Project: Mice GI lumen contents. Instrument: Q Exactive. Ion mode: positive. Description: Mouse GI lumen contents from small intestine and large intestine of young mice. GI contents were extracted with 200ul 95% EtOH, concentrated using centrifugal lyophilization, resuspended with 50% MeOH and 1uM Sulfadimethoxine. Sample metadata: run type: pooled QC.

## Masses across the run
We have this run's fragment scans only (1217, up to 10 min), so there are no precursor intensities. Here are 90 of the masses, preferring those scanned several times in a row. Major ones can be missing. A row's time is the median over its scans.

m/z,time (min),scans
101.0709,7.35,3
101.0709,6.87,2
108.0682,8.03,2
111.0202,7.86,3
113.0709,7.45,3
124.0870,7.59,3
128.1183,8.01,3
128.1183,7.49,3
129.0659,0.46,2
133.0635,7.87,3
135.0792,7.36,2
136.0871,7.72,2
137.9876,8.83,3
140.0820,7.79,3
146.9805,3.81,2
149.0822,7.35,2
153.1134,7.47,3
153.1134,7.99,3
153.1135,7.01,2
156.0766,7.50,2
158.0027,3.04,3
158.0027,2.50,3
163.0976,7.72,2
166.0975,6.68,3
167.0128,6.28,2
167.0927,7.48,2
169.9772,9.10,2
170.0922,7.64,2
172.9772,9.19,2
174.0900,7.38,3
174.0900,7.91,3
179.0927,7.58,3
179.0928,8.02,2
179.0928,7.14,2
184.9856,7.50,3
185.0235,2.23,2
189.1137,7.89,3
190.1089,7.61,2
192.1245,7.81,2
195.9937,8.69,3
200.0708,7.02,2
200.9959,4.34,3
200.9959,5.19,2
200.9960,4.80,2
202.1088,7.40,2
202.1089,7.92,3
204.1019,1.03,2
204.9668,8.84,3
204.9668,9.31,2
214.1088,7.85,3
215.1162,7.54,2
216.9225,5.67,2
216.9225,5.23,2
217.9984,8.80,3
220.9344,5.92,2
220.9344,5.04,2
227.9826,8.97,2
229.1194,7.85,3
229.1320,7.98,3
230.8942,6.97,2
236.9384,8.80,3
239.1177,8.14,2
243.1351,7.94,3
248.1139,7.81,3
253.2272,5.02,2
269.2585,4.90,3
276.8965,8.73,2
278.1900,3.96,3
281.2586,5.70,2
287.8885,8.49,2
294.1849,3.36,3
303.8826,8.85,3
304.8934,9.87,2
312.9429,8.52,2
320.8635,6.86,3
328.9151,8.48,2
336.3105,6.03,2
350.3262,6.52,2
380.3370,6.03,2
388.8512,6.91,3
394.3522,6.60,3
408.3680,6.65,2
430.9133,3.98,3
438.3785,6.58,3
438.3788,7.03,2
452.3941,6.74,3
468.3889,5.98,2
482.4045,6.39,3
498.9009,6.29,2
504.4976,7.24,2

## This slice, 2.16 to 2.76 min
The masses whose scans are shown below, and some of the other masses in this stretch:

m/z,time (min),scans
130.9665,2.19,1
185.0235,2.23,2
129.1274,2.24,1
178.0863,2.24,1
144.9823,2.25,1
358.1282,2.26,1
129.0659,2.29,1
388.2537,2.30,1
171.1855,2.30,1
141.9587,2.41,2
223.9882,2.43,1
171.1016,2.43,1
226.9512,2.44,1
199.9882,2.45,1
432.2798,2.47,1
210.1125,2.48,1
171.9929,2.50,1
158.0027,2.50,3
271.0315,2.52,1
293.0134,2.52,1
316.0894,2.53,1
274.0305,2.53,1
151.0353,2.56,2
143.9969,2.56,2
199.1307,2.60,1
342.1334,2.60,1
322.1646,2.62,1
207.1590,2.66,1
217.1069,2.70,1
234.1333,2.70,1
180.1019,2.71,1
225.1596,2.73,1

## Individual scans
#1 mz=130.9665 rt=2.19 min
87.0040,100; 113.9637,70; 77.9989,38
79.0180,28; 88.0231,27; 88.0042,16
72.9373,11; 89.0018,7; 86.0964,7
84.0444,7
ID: Probably not a sample metabolite as such: iron adduct ion, FeC2H5NO2+. This scan alone may not settle the call. (p = 0.95)

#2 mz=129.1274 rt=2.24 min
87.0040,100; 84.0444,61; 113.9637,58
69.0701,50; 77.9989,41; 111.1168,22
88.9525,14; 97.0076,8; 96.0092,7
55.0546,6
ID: Ion C8H17O+, likely [M+H]+ of C8H16O; structure open. Much of the strong signal is not assigned to this ion.

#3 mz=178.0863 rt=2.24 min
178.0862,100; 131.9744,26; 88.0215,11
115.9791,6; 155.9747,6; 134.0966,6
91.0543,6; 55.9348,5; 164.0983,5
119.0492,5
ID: Composition C10H12NO2+; not identified further. This scan alone may not settle the call.

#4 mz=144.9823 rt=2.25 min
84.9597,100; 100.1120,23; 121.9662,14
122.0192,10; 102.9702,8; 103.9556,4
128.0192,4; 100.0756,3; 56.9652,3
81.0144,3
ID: Likely inorganic or metal-containing ion. (p = 0.80)

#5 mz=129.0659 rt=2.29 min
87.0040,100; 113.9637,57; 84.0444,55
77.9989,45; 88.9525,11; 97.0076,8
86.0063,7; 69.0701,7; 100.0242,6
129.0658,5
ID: Ion formula probably C5H9N2O2+. The call may need more than this one scan. Much of the strong signal is not assigned to this ion.

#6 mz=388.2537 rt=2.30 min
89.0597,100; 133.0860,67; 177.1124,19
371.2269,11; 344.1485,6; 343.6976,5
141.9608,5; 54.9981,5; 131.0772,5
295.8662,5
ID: Likely Octaethylene glycol, OCCOCCOCCOCCOCCOCCOCCOCCO (C16H34O9, [M+NH4]+). (p = 0.89).
Possible structures for C16H34O9 [M+NH4]+ (probability): Octaethylene glycol, OCCOCCOCCOCCOCCOCCOCCOCCO, p=89%; something else, p=11%
Peak assignments: 89.0597 = C4H9O2+ (*CCOCCO); 133.0860 = C6H13O3+ (*CCOCCOCCO); 177.1124 = C8H17O4+ (*CCOCCOCCOCCO); 371.2269 = C16H35O9+ (NH3 lost)

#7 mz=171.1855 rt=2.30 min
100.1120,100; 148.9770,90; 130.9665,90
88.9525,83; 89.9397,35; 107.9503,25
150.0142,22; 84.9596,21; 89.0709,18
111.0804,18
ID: Ion C10H23N2+, likely [M+H]+ of C10H22N2; structure open. Much of the strong signal is not assigned to this ion.

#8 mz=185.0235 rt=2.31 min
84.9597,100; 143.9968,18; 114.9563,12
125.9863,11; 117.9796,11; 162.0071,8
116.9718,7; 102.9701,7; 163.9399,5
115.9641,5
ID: Likely inorganic or metal-containing ion. (p = 0.80)

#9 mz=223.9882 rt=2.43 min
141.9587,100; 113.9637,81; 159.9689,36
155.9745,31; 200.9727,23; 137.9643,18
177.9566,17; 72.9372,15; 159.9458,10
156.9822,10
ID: Likely inorganic or metal-containing ion. (p = 0.80)

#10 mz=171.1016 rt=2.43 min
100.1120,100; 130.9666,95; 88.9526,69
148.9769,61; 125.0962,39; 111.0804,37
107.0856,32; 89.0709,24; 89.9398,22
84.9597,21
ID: Ion formula probably C9H15O3+. This ion alone may not settle the call. Much of the strong signal is not assigned to this ion.

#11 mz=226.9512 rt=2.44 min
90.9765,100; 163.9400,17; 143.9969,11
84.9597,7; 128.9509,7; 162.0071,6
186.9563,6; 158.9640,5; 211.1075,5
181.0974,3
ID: Likely salt cluster ion. (p = 0.80)

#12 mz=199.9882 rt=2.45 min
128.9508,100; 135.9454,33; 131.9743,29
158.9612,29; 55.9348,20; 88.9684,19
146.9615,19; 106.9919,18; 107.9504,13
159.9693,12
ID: Likely inorganic or metal-containing ion. (p = 0.80)

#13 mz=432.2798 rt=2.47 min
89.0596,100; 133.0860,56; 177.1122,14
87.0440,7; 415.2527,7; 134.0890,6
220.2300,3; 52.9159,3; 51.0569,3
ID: Likely Nonaethylene glycol, OCCOCCOCCOCCOCCOCCOCCOCCOCCO (C18H38O10, [M+NH4]+). (p = 0.87). Likely class: Organooxygen compounds.
Possible structures for C18H38O10 [M+NH4]+ (probability): Nonaethylene glycol, OCCOCCOCCOCCOCCOCCOCCOCCOCCO, p=87%; something else, p=13%
Peak assignments: 87.0440 = C4H7O2+; 89.0596 = C4H9O2+ (*CCOCCO); 133.0860 = C6H13O3+ (*CCOCCOCCO); 177.1122 = C8H17O4+ (*CCOCCOCCOCCO); 415.2527 = C18H39O10+ (NH3 lost)

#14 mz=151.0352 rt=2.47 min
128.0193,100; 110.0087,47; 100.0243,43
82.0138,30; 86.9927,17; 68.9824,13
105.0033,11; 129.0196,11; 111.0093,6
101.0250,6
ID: Probably not a sample metabolite as such: magnesium adduct ion, MgC5H7N2O2+. (p = 0.79)

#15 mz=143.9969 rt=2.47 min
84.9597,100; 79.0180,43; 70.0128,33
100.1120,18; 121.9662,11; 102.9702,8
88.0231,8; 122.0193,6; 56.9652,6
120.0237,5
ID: Likely inorganic or metal-containing ion. This scan alone may not settle the call. (p = 0.78)

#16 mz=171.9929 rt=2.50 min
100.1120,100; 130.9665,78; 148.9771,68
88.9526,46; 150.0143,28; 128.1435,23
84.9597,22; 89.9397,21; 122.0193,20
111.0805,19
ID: Probably not a sample metabolite as such: iron adduct ion, FeC4H8N2O2+. (p = 0.97)

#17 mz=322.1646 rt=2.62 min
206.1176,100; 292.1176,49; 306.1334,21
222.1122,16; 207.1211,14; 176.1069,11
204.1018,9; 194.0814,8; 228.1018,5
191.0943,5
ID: Ion C17H24NO5+, likely [M+H]+ of C17H23NO5; structure open. (p = 0.82).
Peak assignments: 176.1069 = C11H14NO+; 194.0814 = C10H12NO3+; 204.1018 = C12H14NO2+; 206.1176 = C12H16NO2+; 222.1122 = C12H16NO3+; 228.1018 = C14H14NO2+; 292.1176 = C15H18NO5+ (C2H6 lost); 306.1334 = C16H20NO5+ (CH4 lost)

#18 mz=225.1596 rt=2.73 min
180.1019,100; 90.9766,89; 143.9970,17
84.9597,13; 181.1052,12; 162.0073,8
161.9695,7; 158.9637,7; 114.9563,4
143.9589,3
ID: Ion formula probably C12H21N2O2+. Much of the strong signal is not assigned to this ion.

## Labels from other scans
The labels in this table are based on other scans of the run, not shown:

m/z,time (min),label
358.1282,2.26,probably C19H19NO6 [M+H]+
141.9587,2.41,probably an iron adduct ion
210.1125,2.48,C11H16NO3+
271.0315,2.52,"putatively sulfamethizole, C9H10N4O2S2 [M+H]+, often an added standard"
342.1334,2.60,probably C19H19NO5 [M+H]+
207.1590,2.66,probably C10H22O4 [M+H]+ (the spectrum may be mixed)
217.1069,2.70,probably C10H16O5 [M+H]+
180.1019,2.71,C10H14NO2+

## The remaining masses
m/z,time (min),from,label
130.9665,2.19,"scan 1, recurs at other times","probably an iron adduct ion (perhaps background, or a peak's tail)"
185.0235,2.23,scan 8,probably an inorganic or metal-containing ion
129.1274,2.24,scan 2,probably C8H16O [M+H]+ (the spectrum may be mixed)
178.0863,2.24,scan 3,probably C10H12NO2+
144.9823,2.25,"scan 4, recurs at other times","probably an inorganic or metal-containing ion (perhaps background, or a peak's tail)"
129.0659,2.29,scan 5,tentatively C5H9N2O2+ (the spectrum may be mixed)
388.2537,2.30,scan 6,"likely Octaethylene glycol, C16H34O9 [M+NH4]+, usually a lab contaminant"
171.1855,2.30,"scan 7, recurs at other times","probably C10H22N2 [M+H]+ (the spectrum may be mixed) (perhaps background, or a peak's tail)"
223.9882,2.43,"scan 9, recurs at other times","probably an inorganic or metal-containing ion (perhaps background, or a peak's tail)"
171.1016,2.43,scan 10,tentatively C9H15O3+ (the spectrum may be mixed)
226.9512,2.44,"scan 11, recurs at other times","probably a salt cluster ion (perhaps background, or a peak's tail)"
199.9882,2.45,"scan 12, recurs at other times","probably an inorganic or metal-containing ion (perhaps background, or a peak's tail)"
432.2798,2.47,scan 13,"likely Nonaethylene glycol, C18H38O10 [M+NH4]+, usually a lab contaminant"
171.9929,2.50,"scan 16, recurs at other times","probably an iron adduct ion (perhaps background, or a peak's tail)"
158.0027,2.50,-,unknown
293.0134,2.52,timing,"probably [M+Na]+ of the molecule that gives 271.0315 (putatively sulfamethizole), often an added standard"
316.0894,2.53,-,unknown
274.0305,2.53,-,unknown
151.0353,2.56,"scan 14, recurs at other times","probably a magnesium adduct ion (perhaps background, or a peak's tail)"
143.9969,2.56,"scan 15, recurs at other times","probably an inorganic or metal-containing ion (perhaps background, or a peak's tail)"
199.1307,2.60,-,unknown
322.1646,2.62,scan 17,probably C17H23NO5 [M+H]+
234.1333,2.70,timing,probably [M+NH4]+ of the molecule that gives 217.1069 (C10H16O5)
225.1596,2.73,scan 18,tentatively C12H21N2O2+ (the spectrum may be mixed)

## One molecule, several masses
- At 2.52 min, 2 masses probably come from one molecule, putatively sulfamethizole (C9H10N4O2S2), often an added standard: 271.0315 [M+H]+ and 293.0134 [M+Na]+.
- At 2.70 min, 2 masses probably come from one molecule, C10H16O5: 217.1069 [M+H]+ and 234.1333 [M+NH4]+.